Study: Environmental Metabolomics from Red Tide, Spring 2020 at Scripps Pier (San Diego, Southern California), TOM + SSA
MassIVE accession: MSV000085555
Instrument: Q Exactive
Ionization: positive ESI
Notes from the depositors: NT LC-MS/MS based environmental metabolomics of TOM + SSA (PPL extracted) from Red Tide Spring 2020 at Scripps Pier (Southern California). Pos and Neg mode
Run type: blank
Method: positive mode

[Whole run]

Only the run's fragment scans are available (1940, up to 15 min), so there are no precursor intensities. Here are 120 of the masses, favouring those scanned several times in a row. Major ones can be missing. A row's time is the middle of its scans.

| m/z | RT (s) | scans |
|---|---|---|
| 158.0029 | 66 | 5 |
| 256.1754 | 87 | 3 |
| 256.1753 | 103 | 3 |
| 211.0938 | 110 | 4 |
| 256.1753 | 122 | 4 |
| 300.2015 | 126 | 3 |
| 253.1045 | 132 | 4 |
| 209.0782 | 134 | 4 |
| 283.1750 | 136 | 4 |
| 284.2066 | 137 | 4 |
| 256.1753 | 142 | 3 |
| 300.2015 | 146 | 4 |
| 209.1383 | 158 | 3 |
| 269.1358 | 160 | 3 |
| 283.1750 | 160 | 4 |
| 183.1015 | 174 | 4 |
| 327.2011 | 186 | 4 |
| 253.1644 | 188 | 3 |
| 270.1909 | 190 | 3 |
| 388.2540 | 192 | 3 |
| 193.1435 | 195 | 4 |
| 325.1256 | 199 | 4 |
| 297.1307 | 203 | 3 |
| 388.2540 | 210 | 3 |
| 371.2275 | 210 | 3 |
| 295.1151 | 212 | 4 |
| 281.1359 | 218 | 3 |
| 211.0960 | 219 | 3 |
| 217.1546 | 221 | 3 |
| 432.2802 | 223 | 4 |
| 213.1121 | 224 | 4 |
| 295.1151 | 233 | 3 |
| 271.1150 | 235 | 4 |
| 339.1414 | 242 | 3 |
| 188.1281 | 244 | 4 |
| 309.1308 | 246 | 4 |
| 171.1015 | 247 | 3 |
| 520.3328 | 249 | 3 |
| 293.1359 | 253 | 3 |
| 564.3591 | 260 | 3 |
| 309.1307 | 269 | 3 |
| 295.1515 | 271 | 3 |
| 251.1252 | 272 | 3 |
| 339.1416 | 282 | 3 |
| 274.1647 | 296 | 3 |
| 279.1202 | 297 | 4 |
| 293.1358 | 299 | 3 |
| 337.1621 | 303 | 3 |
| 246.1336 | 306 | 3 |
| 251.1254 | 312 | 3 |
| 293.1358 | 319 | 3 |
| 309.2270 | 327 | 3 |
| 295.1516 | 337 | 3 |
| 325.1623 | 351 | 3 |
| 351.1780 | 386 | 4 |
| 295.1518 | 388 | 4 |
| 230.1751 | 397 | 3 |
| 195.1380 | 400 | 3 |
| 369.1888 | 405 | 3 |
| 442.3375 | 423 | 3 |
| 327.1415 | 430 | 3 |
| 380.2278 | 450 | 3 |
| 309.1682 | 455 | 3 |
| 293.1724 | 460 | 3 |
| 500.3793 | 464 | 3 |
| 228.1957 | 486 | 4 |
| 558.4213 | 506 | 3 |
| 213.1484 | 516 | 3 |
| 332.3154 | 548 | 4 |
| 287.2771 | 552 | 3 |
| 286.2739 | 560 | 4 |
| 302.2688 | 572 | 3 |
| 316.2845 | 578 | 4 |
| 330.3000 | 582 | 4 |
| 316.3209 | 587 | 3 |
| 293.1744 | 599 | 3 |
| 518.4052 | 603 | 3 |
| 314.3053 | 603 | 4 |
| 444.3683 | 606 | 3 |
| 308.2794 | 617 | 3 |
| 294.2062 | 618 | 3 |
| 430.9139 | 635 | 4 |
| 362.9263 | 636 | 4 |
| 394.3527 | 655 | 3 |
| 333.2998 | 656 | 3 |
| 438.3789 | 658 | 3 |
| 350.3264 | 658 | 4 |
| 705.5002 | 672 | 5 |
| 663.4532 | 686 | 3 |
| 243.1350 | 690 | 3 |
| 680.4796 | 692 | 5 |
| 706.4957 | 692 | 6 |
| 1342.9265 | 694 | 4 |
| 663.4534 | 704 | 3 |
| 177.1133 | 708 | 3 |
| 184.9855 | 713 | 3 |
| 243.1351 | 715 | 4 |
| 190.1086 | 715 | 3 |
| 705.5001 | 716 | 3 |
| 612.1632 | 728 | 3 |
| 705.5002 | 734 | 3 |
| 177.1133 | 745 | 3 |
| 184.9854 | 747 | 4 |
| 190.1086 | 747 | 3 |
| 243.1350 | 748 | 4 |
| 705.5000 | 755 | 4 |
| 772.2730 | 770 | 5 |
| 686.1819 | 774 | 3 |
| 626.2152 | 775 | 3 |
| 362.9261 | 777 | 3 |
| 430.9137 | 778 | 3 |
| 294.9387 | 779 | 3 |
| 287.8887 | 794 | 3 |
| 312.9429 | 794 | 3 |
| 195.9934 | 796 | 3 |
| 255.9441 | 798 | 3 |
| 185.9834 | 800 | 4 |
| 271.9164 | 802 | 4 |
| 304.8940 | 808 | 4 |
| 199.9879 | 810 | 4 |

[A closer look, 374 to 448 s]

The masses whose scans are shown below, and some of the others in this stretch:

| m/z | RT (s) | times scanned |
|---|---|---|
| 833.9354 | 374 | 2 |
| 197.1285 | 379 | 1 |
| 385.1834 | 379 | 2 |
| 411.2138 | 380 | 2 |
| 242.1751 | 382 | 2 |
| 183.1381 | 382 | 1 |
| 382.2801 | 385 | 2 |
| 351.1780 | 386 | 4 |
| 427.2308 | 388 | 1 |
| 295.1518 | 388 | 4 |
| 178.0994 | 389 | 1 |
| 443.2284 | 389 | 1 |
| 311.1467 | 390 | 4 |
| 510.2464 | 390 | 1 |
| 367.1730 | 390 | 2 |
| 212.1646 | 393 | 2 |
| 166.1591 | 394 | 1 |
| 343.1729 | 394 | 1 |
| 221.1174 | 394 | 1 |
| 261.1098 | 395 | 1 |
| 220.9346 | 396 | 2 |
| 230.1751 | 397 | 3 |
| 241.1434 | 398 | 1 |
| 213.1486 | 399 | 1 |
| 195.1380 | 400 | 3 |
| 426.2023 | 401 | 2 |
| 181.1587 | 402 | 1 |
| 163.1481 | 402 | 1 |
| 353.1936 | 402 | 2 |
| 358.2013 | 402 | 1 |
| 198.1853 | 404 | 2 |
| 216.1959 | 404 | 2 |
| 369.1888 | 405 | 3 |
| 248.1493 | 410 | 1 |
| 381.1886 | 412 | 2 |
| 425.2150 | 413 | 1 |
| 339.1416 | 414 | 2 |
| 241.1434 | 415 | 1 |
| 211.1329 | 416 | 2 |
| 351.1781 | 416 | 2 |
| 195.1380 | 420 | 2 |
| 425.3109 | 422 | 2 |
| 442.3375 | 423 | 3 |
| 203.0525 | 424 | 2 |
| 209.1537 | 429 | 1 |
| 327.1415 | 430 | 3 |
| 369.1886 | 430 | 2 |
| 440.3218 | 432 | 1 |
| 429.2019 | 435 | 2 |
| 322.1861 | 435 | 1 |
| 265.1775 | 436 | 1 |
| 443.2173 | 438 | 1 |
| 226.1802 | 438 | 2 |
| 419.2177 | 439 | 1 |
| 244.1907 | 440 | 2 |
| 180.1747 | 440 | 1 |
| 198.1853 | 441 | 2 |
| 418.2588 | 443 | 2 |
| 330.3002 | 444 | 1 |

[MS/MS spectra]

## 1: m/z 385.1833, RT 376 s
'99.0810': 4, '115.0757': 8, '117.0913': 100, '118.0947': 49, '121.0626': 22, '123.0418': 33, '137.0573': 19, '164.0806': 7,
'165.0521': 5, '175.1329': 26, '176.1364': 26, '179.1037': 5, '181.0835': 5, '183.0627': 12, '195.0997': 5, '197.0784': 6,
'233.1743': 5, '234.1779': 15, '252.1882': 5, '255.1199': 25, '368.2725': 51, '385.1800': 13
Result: Small ions: 117.0913 C6H13O2+, 115.0757 C6H11O2+. No formula scored well. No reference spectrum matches.

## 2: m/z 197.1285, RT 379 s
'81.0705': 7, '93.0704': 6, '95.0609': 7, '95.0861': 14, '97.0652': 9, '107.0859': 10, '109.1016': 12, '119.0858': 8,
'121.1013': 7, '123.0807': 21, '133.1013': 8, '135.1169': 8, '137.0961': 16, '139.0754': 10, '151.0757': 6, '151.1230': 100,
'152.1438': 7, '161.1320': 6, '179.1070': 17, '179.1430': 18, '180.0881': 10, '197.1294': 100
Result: Likely formula C10H16N2O2 ([M+H]+, ion C10H17N2O2+). (p = 0.84).
Peak assignments:
  m/z 81.0705 C6H9+
  m/z 93.0704 C7H9+
  m/z 95.0609 C5H7N2+
  m/z 95.0861 C7H11+
  m/z 97.0652 C6H9O+
  m/z 107.0859 C8H11+
  m/z 109.1016 C8H13+
  m/z 119.0858 C9H11+
  m/z 121.1013 C9H13+
  m/z 123.0807 C8H11O+
  m/z 137.0961 C9H13O+
  m/z 139.0754 C8H11O2+
  m/z 151.0757 C9H11O2+
  m/z 151.1230 C9H15N2+
  m/z 197.1294 C10H17N2O2+ (precursor)

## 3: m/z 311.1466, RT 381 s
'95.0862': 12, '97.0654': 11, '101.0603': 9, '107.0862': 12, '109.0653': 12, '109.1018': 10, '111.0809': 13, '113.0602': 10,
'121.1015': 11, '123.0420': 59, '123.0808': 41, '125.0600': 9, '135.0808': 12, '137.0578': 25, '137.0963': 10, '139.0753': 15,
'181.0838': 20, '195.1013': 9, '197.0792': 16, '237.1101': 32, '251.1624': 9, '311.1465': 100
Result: Tentative composition C14H24NaO6+. (p = 0.59).
Peak assignments:
  m/z 95.0862 C7H11+
  m/z 97.0654 C6H9O+
  m/z 101.0603 C5H9O2+
  m/z 107.0862 C8H11+
  m/z 109.0653 C7H9O+
  m/z 109.1018 C8H13+
  m/z 111.0809 C7H11O+
  m/z 113.0602 C6H9O2+
  m/z 121.1015 C9H13+
  m/z 123.0420 C5H8NaO2+
  m/z 123.0808 C8H11O+
  m/z 125.0600 C7H9O2+
  m/z 135.0808 C9H11O+
  m/z 137.0578 C6H10NaO2+
  m/z 137.0963 C9H13O+
  m/z 139.0753 C8H11O2+
  m/z 181.0838 C8H14NaO3+
  m/z 195.1013 C11H15O3+
  m/z 197.0792 C8H14NaO4+
  m/z 237.1101 C11H18NaO4+
  m/z 311.1465 C14H24NaO6+ (precursor)

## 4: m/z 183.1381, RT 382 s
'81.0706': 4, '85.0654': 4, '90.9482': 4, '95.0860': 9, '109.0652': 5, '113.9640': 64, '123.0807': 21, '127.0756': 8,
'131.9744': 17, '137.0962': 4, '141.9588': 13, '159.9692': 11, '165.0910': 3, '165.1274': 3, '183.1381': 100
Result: Likely formula C11H18O2 ([M+H]+, ion C11H19O2+).

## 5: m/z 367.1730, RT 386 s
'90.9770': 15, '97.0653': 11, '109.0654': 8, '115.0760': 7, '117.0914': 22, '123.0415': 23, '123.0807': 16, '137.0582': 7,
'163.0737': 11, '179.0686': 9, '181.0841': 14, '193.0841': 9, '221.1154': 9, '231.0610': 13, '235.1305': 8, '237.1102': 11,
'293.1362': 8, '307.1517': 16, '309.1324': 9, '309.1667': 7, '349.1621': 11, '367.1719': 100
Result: Tentative composition C17H28NaO7+. The call may need more than this one scan. (p = 0.64).
Peak assignments:
  m/z 97.0653 C6H9O+
  m/z 109.0654 C7H9O+
  m/z 115.0760 C6H11O2+
  m/z 117.0914 C6H13O2+
  m/z 123.0415 C5H8NaO2+
  m/z 123.0807 C8H11O+
  m/z 137.0582 C6H10NaO2+
  m/z 163.0737 C8H12NaO2+
  m/z 179.0686 C8H12NaO3+
  m/z 181.0841 C8H14NaO3+
  m/z 193.0841 C9H14NaO3+
  m/z 221.1154 C11H18NaO3+
  m/z 235.1305 C12H20NaO3+
  m/z 237.1102 C11H18NaO4+
  m/z 293.1362 C14H22NaO5+
  m/z 307.1517 C15H24NaO5+
  m/z 309.1324 C14H22NaO6+
  m/z 349.1621 C17H26NaO6+
  m/z 367.1719 C17H28NaO7+ (precursor)

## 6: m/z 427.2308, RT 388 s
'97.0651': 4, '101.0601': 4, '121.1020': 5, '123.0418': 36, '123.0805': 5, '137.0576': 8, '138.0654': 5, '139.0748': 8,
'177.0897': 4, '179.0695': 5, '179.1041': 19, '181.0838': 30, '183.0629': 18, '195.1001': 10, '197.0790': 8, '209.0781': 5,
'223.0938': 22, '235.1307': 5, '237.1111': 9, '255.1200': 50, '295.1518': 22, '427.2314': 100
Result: Likely formula C20H36O8 ([M+Na]+, ion C20H36NaO8+). (p = 0.95).
Peak assignments:
  m/z 97.0651 C6H9O+
  m/z 101.0601 C5H9O2+
  m/z 121.1020 C9H13+
  m/z 123.0418 C5H8NaO2+
  m/z 123.0805 C8H11O+
  m/z 137.0576 C6H10NaO2+
  m/z 177.0897 C9H14NaO2+
  m/z 179.1041 C9H16NaO2+
  m/z 181.0838 C8H14NaO3+
  m/z 183.0629 C7H12NaO4+
  m/z 195.1001 C9H16NaO3+
  m/z 197.0790 C8H14NaO4+
  m/z 223.0938 C10H16NaO4+
  m/z 235.1307 C12H20NaO3+
  m/z 237.1111 C11H18NaO4+
  m/z 295.1518 C14H24NaO5+
  m/z 427.2314 C20H36NaO8+ (precursor)

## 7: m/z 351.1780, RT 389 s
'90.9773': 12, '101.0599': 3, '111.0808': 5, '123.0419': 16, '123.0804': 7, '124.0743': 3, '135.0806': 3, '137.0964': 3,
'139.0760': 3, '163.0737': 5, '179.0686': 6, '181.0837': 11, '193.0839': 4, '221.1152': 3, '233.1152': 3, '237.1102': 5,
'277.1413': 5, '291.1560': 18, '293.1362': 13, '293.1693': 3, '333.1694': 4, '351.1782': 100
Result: Tentative composition C17H28NaO6+. (p = 0.75).
Peak assignments:
  m/z 101.0599 C5H9O2+
  m/z 111.0808 C7H11O+
  m/z 123.0419 C5H8NaO2+
  m/z 123.0804 C8H11O+
  m/z 135.0806 C9H11O+
  m/z 137.0964 C9H13O+
  m/z 139.0760 C8H11O2+
  m/z 163.0737 C8H12NaO2+
  m/z 179.0686 C8H12NaO3+
  m/z 181.0837 C8H14NaO3+
  m/z 193.0839 C9H14NaO3+
  m/z 221.1152 C11H18NaO3+
  m/z 233.1152 C12H18NaO3+
  m/z 237.1102 C11H18NaO4+
  m/z 277.1413 C14H22NaO4+
  m/z 293.1362 C14H22NaO5+
  m/z 333.1694 C17H26NaO5+
  m/z 351.1782 C17H28NaO6+ (precursor)

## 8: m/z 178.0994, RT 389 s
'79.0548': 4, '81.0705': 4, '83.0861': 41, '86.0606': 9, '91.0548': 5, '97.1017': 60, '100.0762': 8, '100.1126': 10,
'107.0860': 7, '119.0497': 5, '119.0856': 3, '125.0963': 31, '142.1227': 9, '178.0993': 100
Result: Tentatively 8-chlorooctanamide, NC(=O)CCCCCCCCl (C8H16ClNO, [M+H]+). (p = 0.64).
Chance of each structure for C8H16ClNO [M+H]+:
  8-chlorooctanamide, NC(=O)CCCCCCCCl, p=64%
  not listed, p=36%
Peak assignments:
  m/z 79.0548 C6H7+
  m/z 81.0705 C6H9+
  m/z 83.0861 C6H11+
  m/z 86.0606 C4H8NO+
  m/z 97.1017 C7H13+
  m/z 100.0762 C5H10NO+
  m/z 100.1126 C6H14N+
  m/z 142.1227 C8H16NO+
  m/z 178.0993 C8H17ClNO+ (precursor)

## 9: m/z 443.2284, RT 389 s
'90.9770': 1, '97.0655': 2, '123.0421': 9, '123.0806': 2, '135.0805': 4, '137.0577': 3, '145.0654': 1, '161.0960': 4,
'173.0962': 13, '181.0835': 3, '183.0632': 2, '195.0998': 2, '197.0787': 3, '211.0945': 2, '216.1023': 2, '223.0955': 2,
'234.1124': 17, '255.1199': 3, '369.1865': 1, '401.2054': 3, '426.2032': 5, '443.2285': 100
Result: Likely formula C23H30N4O5 ([M+H]+, ion C23H31N4O5+). (p = 0.71).
Peak assignments:
  m/z 97.0655 C6H9O+
  m/z 123.0806 C8H11O+
  m/z 135.0805 C9H11O+
  m/z 145.0654 C10H9O+
  m/z 161.0960 C11H13O+
  m/z 173.0962 C12H13O+
  m/z 181.0835 C5H13N2O5+
  m/z 216.1023 C13H14NO2+
  m/z 234.1124 C13H16NO3+
  m/z 426.2032 C23H28N3O5+
  m/z 443.2285 C23H31N4O5+ (precursor)

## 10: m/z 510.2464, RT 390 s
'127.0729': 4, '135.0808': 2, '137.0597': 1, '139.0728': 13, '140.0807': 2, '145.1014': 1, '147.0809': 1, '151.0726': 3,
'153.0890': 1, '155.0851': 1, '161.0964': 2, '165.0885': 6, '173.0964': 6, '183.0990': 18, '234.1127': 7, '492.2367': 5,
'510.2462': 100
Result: Tentative composition C25H32N7O5+. (p = 0.58).
Chance of each structure for C25H31N7O5 [M+H]+:
  CC(C)(c1ccc(OCC(O)CNc2nc(N)nc(N)n2)cc1)c1ccc(OCC2CNC(=O)O2)cc1 (in silico), p=19%
  not listed, p=81%
Peak assignments:
  m/z 135.0808 C9H11O+
  m/z 137.0597 C8H9O2+
  m/z 145.1014 C11H13+
  m/z 147.0809 C10H11O+
  m/z 155.0851 C12H11+
  m/z 161.0964 C11H13O+
  m/z 173.0964 C12H13O+
  m/z 234.1127 C13H16NO3+
  m/z 492.2367 C25H30N7O4+
  m/z 510.2462 C25H32N7O5+ (precursor)

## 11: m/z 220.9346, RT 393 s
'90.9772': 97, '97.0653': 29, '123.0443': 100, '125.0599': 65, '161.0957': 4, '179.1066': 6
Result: No formula scored well. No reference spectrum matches.

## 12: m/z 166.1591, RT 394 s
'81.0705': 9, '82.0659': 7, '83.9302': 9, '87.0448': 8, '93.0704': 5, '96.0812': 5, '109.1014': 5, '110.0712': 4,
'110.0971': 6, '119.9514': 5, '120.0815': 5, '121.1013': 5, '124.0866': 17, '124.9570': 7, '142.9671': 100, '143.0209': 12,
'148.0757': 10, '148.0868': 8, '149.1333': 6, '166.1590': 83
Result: Tentative composition C11H20N+. Possibly formed in the source.

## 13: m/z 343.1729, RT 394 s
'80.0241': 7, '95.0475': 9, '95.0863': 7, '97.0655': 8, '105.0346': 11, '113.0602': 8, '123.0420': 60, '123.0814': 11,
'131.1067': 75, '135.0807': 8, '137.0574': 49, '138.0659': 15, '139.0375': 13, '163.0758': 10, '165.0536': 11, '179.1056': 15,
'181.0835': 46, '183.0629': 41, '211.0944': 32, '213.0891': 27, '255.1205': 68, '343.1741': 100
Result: Tentative composition C15H28NaO7+. (p = 0.59).
Peak assignments:
  m/z 95.0475 C4H8NaO+
  m/z 95.0863 C7H11+
  m/z 97.0655 C6H9O+
  m/z 105.0346 C7H5O+
  m/z 113.0602 C6H9O2+
  m/z 123.0420 C5H8NaO2+
  m/z 123.0814 C8H11O+
  m/z 131.1067 C7H15O2+
  m/z 135.0807 C9H11O+
  m/z 137.0574 C6H10NaO2+
  m/z 139.0375 C5H8NaO3+
  m/z 163.0758 C10H11O2+
  m/z 165.0536 C7H10NaO3+
  m/z 179.1056 C9H16NaO2+
  m/z 181.0835 C8H14NaO3+
  m/z 183.0629 C7H12NaO4+
  m/z 211.0944 C9H16NaO4+
  m/z 255.1205 C11H20NaO5+
  m/z 343.1741 C15H28NaO7+ (precursor)

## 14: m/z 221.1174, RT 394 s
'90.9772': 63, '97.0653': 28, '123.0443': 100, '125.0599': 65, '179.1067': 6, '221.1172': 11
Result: Likely formula C13H16O3 ([M+H]+, ion C13H17O3+). (p = 0.87).
Chance of each structure for C13H16O3 [M+H]+:
  2-(2,5-dimethylfuran-3-carbonyl)cyclohexan-1-one, Cc1cc(C(=O)C2CCCCC2=O)c(C)o1, p=17%
  not listed, p=83%
Peak assignments:
  m/z 97.0653 C6H9O+
  m/z 123.0443 C7H7O2+
  m/z 125.0599 C7H9O2+
  m/z 179.1067 C11H15O2+
  m/z 221.1172 C13H17O3+ (precursor)

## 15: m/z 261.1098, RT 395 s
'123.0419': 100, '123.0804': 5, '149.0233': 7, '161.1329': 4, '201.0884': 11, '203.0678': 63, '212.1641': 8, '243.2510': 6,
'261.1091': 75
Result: Likely formula C13H18O4 ([M+Na]+, ion C13H18NaO4+). (p = 0.86).
Peak assignments:
  m/z 123.0419 C5H8NaO2+
  m/z 123.0804 C8H11O+
  m/z 149.0233 C8H5O3+
  m/z 201.0884 C11H14NaO2+
  m/z 203.0678 C10H12NaO3+
  m/z 261.1091 C13H18NaO4+ (precursor)

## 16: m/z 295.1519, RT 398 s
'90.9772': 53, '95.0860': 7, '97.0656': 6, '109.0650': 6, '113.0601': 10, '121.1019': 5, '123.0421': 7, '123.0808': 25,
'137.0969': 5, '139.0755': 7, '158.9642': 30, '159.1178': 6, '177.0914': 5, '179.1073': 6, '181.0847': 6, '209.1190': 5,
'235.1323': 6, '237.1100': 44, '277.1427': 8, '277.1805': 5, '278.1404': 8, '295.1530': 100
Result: Tentative composition C14H24NaO5+. The call may need more than this one scan. (p = 0.61).
Peak assignments:
  m/z 95.0860 C7H11+
  m/z 97.0656 C6H9O+
  m/z 109.0650 C7H9O+
  m/z 113.0601 C6H9O2+
  m/z 121.1019 C9H13+
  m/z 123.0421 C5H8NaO2+
  m/z 123.0808 C8H11O+
  m/z 137.0969 C9H13O+
  m/z 139.0755 C8H11O2+
  m/z 159.1178 C12H15+
  m/z 177.0914 C11H13O2+
  m/z 179.1073 C11H15O2+
  m/z 181.0847 C8H14NaO3+
  m/z 237.1100 C11H18NaO4+
  m/z 277.1427 C14H22NaO4+
  m/z 295.1530 C14H24NaO5+ (precursor)

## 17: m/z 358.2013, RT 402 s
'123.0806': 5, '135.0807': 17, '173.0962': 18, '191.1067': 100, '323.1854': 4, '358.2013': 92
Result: Ion formula C21H28NO4+; adduct and structure open. (p = 1.00). Class: Benzene and substituted derivatives.
Peak assignments:
  m/z 123.0806 C8H11O+
  m/z 135.0807 C9H11O+
  m/z 173.0962 C12H13O+
  m/z 191.1067 C12H15O2+
  m/z 358.2013 C21H28NO4+ (precursor)

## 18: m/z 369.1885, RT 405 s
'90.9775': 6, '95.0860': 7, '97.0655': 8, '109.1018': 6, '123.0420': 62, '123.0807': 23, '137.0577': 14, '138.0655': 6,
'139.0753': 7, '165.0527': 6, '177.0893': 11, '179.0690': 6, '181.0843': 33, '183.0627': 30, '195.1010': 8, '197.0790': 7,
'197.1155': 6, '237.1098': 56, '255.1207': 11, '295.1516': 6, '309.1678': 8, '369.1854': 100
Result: Losses from the precursor: C2H4O2 to 309.1678. Small ions: 123.0807 C8H11O+, 109.1018 C8H13+, 97.0655 C6H9O+, 95.0860 C7H11+. Candidate ion formulas, none certain: C17H30NaO7+, score 0.20. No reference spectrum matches.

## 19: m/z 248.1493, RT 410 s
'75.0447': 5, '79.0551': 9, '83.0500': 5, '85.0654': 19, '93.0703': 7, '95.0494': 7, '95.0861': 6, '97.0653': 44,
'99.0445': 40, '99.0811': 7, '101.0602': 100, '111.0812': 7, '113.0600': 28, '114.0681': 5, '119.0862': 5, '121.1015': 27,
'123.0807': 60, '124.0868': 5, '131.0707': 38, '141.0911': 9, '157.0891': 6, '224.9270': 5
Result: Likely formula C11H18O5 ([M+NH4]+, ion C11H22NO5+). (p = 0.85).
Peak assignments:
  m/z 75.0447 C3H7O2+
  m/z 79.0551 C6H7+
  m/z 83.0500 C5H7O+
  m/z 85.0654 C5H9O+
  m/z 93.0703 C7H9+
  m/z 95.0494 C6H7O+
  m/z 95.0861 C7H11+
  m/z 97.0653 C6H9O+
  m/z 99.0445 C5H7O2+
  m/z 99.0811 C6H11O+
  m/z 101.0602 C5H9O2+
  m/z 111.0812 C7H11O+
  m/z 113.0600 C6H9O2+
  m/z 119.0862 C9H11+
  m/z 121.1015 C9H13+
  m/z 123.0807 C8H11O+
  m/z 131.0707 C6H11O3+
  m/z 141.0911 C8H13O2+

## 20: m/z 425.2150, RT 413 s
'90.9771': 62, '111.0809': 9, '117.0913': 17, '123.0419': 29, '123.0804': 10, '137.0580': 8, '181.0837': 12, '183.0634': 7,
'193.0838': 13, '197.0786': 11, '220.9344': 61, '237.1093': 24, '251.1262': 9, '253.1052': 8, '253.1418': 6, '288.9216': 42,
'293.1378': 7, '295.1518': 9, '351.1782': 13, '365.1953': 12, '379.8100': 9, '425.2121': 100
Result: Losses from the precursor: C2H4O2 to 365.1953. Small ions: 123.0804 C8H11O+, 117.0913 C6H13O2+, 111.0809 C7H11O+. No formula scored well. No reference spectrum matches.

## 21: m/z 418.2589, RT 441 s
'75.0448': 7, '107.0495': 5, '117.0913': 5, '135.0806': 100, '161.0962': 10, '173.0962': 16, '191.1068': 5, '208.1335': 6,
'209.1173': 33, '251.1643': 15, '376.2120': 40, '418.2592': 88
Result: Ion formula C24H36NO5+; adduct and structure open. (p = 1.00).
Peak assignments:
  m/z 75.0448 C3H7O2+
  m/z 107.0495 C7H7O+
  m/z 117.0913 C6H13O2+
  m/z 135.0806 C9H11O+
  m/z 161.0962 C11H13O+
  m/z 173.0962 C12H13O+
  m/z 191.1068 C12H15O2+
  m/z 208.1335 C12H18NO2+
  m/z 209.1173 C12H17O3+
  m/z 251.1643 C15H23O3+
  m/z 376.2120 C21H30NO5+
  m/z 418.2592 C24H36NO5+ (precursor)

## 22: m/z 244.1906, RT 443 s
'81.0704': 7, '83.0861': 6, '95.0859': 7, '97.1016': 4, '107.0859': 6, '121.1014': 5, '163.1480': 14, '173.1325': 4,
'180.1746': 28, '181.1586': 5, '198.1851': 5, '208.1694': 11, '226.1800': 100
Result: Likely formula C13H25NO3 ([M+H]+, ion C13H26NO3+). (p = 0.99).
Chance of each structure for C13H25NO3 [M+H]+:
  13-amino-13-oxotridecanoic acid, NC(=O)CCCCCCCCCCCC(=O)O (in silico), p=21%
  not listed, p=79%
Peak assignments:
  m/z 81.0704 C6H9+
  m/z 83.0861 C6H11+
  m/z 95.0859 C7H11+
  m/z 97.1016 C7H13+
  m/z 107.0859 C8H11+
  m/z 121.1014 C9H13+
  m/z 163.1480 C12H19+
  m/z 173.1325 C13H17+
  m/z 180.1746 C12H22N+
  m/z 181.1586 C12H21O+
  m/z 198.1851 C12H24NO+
  m/z 208.1694 C13H22NO+
  m/z 226.1800 C13H24NO2+

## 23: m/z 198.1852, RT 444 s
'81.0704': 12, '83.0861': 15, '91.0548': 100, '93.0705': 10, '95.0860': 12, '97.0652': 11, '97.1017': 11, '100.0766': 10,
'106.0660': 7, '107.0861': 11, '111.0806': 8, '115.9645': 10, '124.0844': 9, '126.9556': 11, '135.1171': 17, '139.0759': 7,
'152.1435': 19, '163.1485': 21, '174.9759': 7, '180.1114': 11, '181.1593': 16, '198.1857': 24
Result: Ion formula C12H24NO+; adduct and structure open. (p = 0.99).
Peak assignments:
  m/z 81.0704 C6H9+
  m/z 83.0861 C6H11+
  m/z 91.0548 C7H7+
  m/z 93.0705 C7H9+
  m/z 95.0860 C7H11+
  m/z 97.0652 C6H9O+
  m/z 97.1017 C7H13+
  m/z 100.0766 C5H10NO+
  m/z 107.0861 C8H11+
  m/z 111.0806 C7H11O+
  m/z 135.1171 C10H15+
  m/z 152.1435 C10H18N+
  m/z 163.1485 C12H19+
  m/z 181.1593 C12H21O+
  m/z 198.1857 C12H24NO+ (precursor)

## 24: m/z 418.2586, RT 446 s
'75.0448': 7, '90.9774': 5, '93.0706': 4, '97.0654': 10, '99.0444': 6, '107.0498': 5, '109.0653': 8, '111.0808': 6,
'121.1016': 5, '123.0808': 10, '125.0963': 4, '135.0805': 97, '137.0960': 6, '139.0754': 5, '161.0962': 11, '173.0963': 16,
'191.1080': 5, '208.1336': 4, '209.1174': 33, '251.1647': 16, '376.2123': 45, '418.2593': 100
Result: Ion formula C24H36NO5+; adduct and structure open. (p = 1.00).
Peak assignments:
  m/z 75.0448 C3H7O2+
  m/z 93.0706 C7H9+
  m/z 97.0654 C6H9O+
  m/z 99.0444 C5H7O2+
  m/z 107.0498 C7H7O+
  m/z 109.0653 C7H9O+
  m/z 111.0808 C7H11O+
  m/z 121.1016 C9H13+
  m/z 123.0808 C8H11O+
  m/z 125.0963 C8H13O+
  m/z 135.0805 C9H11O+
  m/z 137.0960 C9H13O+
  m/z 139.0754 C8H11O2+
  m/z 161.0962 C11H13O+
  m/z 173.0963 C12H13O+
  m/z 191.1080 C12H15O2+
  m/z 208.1336 C12H18NO2+
  m/z 209.1174 C12H17O3+
  m/z 251.1647 C15H23O3+
  m/z 376.2123 C21H30NO5+
  m/z 418.2593 C24H36NO5+ (precursor)

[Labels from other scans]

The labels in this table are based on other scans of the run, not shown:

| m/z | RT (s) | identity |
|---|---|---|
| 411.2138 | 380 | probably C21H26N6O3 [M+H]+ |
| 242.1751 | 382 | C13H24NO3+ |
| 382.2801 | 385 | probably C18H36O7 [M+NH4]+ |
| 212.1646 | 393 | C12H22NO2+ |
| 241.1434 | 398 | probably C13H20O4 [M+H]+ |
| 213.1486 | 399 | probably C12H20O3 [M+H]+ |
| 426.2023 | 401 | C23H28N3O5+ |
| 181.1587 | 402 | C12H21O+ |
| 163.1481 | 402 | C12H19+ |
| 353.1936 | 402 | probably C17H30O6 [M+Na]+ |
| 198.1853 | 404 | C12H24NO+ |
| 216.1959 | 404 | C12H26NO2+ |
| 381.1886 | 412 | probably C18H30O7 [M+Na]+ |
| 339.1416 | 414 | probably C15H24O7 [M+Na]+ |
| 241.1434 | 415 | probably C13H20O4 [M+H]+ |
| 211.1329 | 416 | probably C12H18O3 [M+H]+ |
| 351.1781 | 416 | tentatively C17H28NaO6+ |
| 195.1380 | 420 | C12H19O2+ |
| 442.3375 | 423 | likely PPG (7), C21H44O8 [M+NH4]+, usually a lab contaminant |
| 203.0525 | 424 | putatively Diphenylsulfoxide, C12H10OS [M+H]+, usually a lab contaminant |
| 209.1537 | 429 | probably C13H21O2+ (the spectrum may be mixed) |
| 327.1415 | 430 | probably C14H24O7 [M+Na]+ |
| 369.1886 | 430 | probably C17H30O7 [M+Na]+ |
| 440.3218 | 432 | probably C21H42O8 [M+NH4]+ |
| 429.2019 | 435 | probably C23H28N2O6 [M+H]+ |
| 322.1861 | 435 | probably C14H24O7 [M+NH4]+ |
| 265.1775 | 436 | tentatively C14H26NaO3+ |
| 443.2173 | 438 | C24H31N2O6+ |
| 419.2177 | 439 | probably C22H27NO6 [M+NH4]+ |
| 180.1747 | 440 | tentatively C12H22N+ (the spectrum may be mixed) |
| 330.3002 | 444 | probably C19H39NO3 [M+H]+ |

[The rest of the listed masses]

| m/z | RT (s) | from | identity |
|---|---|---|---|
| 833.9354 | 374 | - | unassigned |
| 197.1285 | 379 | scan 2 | probably C10H16N2O2 [M+H]+ |
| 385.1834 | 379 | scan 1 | unassigned |
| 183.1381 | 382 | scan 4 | probably C11H18O2 [M+H]+ |
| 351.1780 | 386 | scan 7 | tentatively C17H28NaO6+ |
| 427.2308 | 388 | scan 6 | probably C20H36O8 [M+Na]+ |
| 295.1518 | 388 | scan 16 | tentatively C14H24NaO5+ |
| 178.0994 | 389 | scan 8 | tentatively 8-chlorooctanamide, C8H16ClNO [M+H]+ |
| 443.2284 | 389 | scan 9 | probably C23H30N4O5 [M+H]+ |
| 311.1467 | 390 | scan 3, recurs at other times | tentatively C14H24NaO6+ (perhaps background, or a peak's tail) |
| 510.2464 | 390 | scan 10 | tentatively C25H32N7O5+ |
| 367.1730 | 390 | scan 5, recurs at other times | tentatively C17H28NaO7+ (perhaps background, or a peak's tail) |
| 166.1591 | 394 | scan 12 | tentatively C11H20N+ |
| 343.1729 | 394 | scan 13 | tentatively C15H28NaO7+ |
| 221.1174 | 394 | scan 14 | probably C13H16O3 [M+H]+ |
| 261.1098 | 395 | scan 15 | probably C13H18O4 [M+Na]+ |
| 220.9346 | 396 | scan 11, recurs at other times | unassigned (perhaps background, or a peak's tail) |
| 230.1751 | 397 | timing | probably [M+NH4]+ of the molecule that gives 213.1486 (C12H20O3) |
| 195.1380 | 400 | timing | probably [M+H-H2O]+ of the molecule that gives 213.1486 (C12H20O3) |
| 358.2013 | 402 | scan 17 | C21H28NO4+ |
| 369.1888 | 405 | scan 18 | unassigned |
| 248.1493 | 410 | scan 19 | probably C11H18O5 [M+NH4]+ |
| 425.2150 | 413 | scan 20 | unassigned |
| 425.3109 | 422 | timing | probably [M+H]+ of the molecule that gives 442.3375 (likely PPG (7)), usually a lab contaminant |
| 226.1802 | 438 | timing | probably [M+H-H2O]+ of the molecule that gives 244.1907 (C13H25NO3) |
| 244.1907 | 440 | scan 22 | probably C13H25NO3 [M+H]+ |
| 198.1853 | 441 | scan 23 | C12H24NO+ |
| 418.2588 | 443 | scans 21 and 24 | C24H36NO5+ |

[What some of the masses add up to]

- At 399 s, 3 masses probably come from one molecule, C12H20O3: 213.1486 [M+H]+, 230.1751 [M+NH4]+ and 195.1380 [M+H-H2O]+.
- At 423 s, 2 masses probably come from one molecule, likely PPG (7) (C21H44O8), usually a lab contaminant: 442.3375 [M+NH4]+ and 425.3109 [M+H]+.
- At 440 s, 2 masses probably come from one molecule, C13H25NO3: 244.1907 [M+H]+ and 226.1802 [M+H-H2O]+.